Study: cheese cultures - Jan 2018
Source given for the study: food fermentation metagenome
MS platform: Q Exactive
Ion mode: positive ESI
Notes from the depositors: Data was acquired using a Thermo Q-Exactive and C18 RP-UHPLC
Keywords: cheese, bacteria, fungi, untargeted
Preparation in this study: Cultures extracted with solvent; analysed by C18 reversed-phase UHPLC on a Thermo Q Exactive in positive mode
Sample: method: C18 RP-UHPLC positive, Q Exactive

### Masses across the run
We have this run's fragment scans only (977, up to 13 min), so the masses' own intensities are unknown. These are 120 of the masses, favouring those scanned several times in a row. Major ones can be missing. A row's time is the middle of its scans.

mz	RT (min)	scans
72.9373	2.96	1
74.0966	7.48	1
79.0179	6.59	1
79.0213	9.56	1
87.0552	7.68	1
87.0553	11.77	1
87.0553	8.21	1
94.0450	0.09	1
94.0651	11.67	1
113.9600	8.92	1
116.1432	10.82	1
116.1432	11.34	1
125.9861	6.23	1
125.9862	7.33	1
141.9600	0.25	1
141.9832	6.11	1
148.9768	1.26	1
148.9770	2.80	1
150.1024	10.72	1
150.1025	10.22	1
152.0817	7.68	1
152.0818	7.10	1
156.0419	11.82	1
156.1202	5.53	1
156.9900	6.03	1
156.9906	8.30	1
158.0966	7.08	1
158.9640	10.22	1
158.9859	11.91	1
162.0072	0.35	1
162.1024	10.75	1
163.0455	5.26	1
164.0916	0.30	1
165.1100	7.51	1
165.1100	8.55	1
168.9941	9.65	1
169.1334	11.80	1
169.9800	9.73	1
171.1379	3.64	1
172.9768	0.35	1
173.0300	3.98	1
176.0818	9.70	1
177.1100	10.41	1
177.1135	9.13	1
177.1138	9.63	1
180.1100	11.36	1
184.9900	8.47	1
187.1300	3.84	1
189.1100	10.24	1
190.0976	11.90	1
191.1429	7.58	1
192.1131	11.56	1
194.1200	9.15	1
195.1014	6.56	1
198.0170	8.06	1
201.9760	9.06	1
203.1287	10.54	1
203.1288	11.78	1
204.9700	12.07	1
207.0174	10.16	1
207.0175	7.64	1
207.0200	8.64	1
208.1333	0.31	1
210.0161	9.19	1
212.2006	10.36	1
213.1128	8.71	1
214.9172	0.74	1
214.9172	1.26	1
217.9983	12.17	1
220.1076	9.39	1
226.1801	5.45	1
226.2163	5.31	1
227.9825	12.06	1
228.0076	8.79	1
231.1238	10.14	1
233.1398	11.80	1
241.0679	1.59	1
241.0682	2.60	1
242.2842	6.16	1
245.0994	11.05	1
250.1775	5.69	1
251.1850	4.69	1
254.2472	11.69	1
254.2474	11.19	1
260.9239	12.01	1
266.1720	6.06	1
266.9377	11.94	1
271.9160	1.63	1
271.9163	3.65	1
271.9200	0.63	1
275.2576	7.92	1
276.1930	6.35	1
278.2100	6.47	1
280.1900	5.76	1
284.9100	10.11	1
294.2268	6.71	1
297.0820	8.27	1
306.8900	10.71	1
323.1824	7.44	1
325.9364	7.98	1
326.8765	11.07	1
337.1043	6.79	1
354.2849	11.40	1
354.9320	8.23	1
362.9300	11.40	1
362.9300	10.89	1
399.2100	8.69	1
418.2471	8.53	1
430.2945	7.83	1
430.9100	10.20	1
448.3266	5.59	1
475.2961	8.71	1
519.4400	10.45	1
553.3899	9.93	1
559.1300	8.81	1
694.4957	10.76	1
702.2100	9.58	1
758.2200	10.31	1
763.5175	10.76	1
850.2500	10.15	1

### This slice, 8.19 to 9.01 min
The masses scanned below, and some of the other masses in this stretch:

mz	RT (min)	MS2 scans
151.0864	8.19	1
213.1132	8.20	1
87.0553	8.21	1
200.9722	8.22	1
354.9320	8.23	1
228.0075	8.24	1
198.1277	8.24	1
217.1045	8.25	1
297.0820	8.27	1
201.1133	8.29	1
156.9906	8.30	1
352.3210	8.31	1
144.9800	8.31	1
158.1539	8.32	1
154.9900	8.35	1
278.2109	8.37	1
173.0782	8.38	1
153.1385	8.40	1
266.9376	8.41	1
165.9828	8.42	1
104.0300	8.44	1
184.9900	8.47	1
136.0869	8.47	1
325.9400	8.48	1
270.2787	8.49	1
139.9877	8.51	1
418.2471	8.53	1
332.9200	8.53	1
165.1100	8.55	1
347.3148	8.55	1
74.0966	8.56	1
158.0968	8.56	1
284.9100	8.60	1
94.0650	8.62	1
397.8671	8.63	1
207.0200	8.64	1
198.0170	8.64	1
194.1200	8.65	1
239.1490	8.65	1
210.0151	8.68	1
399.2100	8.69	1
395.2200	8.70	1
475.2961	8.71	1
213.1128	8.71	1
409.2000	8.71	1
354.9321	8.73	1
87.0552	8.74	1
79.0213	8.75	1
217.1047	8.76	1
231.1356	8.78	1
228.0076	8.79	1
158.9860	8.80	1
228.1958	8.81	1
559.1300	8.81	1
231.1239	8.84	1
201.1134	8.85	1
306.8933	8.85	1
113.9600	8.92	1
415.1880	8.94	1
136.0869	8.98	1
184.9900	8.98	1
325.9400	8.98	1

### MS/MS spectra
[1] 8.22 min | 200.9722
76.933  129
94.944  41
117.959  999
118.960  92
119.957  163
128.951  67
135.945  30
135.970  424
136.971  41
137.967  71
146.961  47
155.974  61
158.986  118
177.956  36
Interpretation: Reads as inorganic or metal-containing ion. Estimated probability 0.80.

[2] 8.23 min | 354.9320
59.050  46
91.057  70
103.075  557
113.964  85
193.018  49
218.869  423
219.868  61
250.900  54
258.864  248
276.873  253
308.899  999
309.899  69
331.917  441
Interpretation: Reads as inorganic or metal-containing ion. Estimated probability 0.80.

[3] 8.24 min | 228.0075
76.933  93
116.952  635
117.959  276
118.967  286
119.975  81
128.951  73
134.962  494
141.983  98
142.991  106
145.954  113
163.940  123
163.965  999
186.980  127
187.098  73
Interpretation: Reads as inorganic or metal-containing ion. Estimated probability 0.80.

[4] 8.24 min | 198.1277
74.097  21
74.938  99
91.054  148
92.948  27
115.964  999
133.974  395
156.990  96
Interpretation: Ion formula C14H16N+; adduct and structure open. Some main peaks are unassigned, so the spectrum may be mixed.

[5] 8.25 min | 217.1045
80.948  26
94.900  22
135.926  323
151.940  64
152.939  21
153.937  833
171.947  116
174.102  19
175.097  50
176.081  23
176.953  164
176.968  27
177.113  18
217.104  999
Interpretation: Reads as inorganic or metal-containing ion. Estimated probability 0.80.

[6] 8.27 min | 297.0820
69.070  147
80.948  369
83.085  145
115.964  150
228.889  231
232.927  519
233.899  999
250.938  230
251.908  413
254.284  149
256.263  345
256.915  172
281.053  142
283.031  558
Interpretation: Reads as metal adduct ion. This scan alone may not settle the call. Estimated probability 0.71.

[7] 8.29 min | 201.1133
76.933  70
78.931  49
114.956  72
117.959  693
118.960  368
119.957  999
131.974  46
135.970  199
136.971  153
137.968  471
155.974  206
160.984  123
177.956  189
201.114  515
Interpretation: Reads as inorganic or metal-containing ion. Estimated probability 0.80.

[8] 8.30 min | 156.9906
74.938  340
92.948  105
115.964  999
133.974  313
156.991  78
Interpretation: Reads as inorganic or metal-containing ion. Estimated probability 0.80.

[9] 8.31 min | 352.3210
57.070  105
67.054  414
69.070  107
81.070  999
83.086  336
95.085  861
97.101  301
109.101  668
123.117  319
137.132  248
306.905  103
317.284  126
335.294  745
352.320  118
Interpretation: Tentatively the lipid FA 22:3 (C22H38O2, [M+NH4]+). Estimated probability 0.50.
Peaks: 352.320 C22H42NO2+ (precursor); 335.294 C22H39O2+; 317.284 C22H37O+; 137.132 C10H17+; 123.117 C9H15+; 109.101 C8H13+; 97.101 C7H13+; 95.085 C7H11+; 83.086 C6H11+; 81.070 C6H9+; 69.070 C5H9+; 67.054 C5H7+; 57.070 C4H9+

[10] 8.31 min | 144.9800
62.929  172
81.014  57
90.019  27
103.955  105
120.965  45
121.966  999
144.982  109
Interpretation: Reads as inorganic or metal-containing ion. This scan alone may not settle the call. Estimated probability 0.78.

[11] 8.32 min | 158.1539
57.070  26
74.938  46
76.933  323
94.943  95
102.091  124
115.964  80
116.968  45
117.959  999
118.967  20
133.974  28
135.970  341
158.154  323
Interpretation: Best ion formula, uncertain: C9H20NO+. Some main peaks are unassigned, so the spectrum may be mixed.

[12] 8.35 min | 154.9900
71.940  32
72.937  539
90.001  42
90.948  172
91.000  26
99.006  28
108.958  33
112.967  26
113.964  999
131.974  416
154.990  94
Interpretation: Reads as inorganic or metal-containing ion. Estimated probability 0.80.

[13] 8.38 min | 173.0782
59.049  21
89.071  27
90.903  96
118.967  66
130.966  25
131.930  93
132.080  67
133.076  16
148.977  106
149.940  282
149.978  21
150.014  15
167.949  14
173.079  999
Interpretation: Reads as inorganic or metal-containing ion. Estimated probability 0.80.

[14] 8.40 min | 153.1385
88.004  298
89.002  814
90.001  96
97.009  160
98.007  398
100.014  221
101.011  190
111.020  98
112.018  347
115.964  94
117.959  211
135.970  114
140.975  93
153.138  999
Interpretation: Best ion formula, uncertain: C9H17N2+. Another ion of the same compound would help confirm this. Some main peaks are unassigned, so the spectrum may be mixed.

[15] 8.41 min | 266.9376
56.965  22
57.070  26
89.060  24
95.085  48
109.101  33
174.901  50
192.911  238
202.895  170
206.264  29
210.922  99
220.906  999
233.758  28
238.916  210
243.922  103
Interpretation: Reads as inorganic or metal-containing ion. Estimated probability 0.80.

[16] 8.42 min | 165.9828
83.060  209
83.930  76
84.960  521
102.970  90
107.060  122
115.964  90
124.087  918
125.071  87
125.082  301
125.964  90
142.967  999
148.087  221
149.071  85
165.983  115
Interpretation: Reads as inorganic or metal-containing ion. This scan alone may not settle the call. Estimated probability 0.78.

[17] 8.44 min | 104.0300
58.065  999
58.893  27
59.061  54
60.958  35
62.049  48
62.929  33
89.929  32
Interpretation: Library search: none. No formula scored well.

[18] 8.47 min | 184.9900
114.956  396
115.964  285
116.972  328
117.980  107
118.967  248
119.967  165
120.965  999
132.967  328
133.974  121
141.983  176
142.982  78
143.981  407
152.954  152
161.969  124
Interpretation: Reads as inorganic or metal-containing ion. Estimated probability 0.80.

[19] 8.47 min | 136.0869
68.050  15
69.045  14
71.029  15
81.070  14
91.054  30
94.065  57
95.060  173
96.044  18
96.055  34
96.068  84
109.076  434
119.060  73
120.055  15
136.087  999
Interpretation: Ion formula C7H10N3+; adduct and structure open. Estimated probability 1.00.
Peaks: 136.087 C7H10N3+ (precursor); 119.060 C7H7N2+; 109.076 C6H9N2+; 96.055 C4H6N3+; 95.060 C5H7N2+; 94.065 C6H8N+

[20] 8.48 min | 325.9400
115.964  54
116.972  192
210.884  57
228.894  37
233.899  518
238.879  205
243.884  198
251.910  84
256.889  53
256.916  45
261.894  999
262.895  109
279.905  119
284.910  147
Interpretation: Reads as inorganic or metal-containing ion. Estimated probability 0.80.

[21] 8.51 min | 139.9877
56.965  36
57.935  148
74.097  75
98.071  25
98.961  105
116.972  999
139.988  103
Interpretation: Reads as inorganic or metal-containing ion. This scan alone may not settle the call. Estimated probability 0.78.

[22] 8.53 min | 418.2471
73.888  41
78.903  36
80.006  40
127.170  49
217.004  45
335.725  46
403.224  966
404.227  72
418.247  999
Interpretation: Best ion formula, uncertain: C26H32N3O2+. This scan alone may not settle the call. Estimated probability 0.77.
Peaks: 418.247 C26H32N3O2+ (precursor); 403.224 C25H29N3O2+•

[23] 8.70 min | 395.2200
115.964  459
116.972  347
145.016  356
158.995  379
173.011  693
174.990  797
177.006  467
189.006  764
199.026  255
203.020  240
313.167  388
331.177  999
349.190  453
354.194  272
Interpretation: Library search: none. No formula scored well.

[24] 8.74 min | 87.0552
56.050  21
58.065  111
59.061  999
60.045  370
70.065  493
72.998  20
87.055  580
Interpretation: C3H7N2O+; most likely C3H6N2O as [M+H]+. No structure assigned. Estimated probability 0.95. Likely class: Carboxylic acids and derivatives.
Peaks: 87.055 C3H7N2O+ (precursor); 60.045 C2H6NO+; 59.061 C2H7N2+
Candidates for C3H6N2O [M+H]+, with the chance of each: N-methanimidoyl-N-methylformamide, CN(C=N)C=O 0.31; 3-aminoazetidin-2-one, NC1CNC1=O 0.07; N-(methyliminomethyl)formamide, CN=CNC=O 0.05; other 0.57

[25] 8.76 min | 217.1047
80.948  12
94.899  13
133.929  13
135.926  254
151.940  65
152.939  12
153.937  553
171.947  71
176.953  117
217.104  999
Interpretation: Reads as inorganic or metal-containing ion. Estimated probability 0.80.

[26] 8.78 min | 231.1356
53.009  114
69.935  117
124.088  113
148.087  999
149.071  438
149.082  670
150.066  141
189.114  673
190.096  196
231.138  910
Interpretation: Best ion formula, uncertain: C11H15N6+. Estimated probability 0.68.
Peaks: 190.096 C8H10N6+•; 189.114 C10H13N4+; 149.082 C7H9N4+; 148.087 C8H10N3+
Candidates for C11H14N6 [M+H]+, with the chance of each: Cc1cc(Nc2nc(C)cc(C)n2)nc(N)n1 (in silico) 0.12; Cc1cc(Nc2cc(C3CC3)[nH]n2)nc(N)n1 0.04; other 0.84

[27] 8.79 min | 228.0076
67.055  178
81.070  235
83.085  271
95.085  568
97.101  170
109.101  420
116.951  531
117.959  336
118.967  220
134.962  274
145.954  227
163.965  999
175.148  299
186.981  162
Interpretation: Reads as inorganic or metal-containing ion. This scan alone may not settle the call. Estimated probability 0.78.

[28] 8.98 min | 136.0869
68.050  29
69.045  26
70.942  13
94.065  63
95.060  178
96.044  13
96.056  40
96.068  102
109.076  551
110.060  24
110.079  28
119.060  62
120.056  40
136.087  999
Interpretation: Ion formula C7H10N3+; adduct and structure open. Estimated probability 1.00.
Peaks: 136.087 C7H10N3+ (precursor); 120.056 C6H6N3+; 119.060 C7H7N2+; 109.076 C6H9N2+; 96.056 C4H6N3+; 95.060 C5H7N2+; 94.065 C6H8N+; 69.045 C3H5N2+; 68.050 C4H6N+

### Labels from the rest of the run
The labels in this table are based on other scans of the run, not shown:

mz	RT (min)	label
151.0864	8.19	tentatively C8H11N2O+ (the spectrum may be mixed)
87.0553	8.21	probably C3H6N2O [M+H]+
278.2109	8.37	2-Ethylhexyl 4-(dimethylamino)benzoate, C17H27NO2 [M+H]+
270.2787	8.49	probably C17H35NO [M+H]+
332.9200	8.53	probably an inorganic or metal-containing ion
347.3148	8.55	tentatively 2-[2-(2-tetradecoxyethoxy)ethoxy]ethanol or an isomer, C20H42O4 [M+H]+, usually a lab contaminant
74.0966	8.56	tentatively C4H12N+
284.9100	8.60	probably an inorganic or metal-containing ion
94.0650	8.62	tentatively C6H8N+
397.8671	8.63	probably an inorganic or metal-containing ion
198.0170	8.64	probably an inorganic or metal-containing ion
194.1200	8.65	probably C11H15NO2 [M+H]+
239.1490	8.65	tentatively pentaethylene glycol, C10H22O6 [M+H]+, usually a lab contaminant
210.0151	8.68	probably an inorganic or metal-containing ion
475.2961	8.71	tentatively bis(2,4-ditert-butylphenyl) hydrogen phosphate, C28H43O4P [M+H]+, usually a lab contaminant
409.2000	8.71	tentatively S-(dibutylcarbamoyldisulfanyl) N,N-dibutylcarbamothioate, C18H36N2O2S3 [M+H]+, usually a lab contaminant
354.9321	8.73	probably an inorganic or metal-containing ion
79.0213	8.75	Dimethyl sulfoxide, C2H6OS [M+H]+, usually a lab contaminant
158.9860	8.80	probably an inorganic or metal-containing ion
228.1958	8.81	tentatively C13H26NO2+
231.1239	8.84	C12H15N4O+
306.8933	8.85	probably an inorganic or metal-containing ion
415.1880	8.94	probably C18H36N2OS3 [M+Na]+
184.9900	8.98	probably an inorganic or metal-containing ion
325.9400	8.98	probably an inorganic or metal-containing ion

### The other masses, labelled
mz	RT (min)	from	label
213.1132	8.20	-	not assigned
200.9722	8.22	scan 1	probably an inorganic or metal-containing ion
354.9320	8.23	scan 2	probably an inorganic or metal-containing ion
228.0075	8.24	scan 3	probably an inorganic or metal-containing ion
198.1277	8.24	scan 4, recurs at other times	probably C14H16N+ (the spectrum may be mixed) (perhaps background, or a peak's tail)
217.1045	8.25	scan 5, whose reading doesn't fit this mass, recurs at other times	not assigned (perhaps background, or a peak's tail)
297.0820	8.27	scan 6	probably a metal adduct ion
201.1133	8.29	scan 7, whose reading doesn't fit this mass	not assigned
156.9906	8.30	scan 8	probably an inorganic or metal-containing ion
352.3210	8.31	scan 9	tentatively FA 22:3, C22H38O2 [M+NH4]+
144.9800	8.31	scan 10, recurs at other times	probably an inorganic or metal-containing ion (perhaps background, or a peak's tail)
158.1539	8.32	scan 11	tentatively C9H20NO+ (the spectrum may be mixed)
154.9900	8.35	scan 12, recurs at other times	probably an inorganic or metal-containing ion (perhaps background, or a peak's tail)
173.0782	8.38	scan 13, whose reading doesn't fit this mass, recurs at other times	not assigned (perhaps background, or a peak's tail)
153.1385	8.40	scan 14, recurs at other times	tentatively C9H17N2+ (the spectrum may be mixed) (perhaps background, or a peak's tail)
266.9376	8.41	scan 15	probably an inorganic or metal-containing ion
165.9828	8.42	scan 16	probably an inorganic or metal-containing ion
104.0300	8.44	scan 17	not assigned
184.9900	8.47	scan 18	probably an inorganic or metal-containing ion
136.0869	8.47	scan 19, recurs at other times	C7H10N3+ (perhaps background, or a peak's tail)
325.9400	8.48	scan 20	probably an inorganic or metal-containing ion
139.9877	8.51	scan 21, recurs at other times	probably an inorganic or metal-containing ion (perhaps background, or a peak's tail)
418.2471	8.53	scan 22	tentatively C26H32N3O2+
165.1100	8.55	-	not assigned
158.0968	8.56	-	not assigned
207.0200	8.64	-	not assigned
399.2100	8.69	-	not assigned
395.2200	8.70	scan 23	not assigned
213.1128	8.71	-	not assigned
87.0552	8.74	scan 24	probably C3H6N2O [M+H]+
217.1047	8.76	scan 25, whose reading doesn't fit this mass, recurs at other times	not assigned (perhaps background, or a peak's tail)
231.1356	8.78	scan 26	tentatively C11H15N6+
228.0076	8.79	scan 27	probably an inorganic or metal-containing ion
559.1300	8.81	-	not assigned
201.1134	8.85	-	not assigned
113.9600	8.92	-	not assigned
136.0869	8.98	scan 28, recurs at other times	C7H10N3+ (perhaps background, or a peak's tail)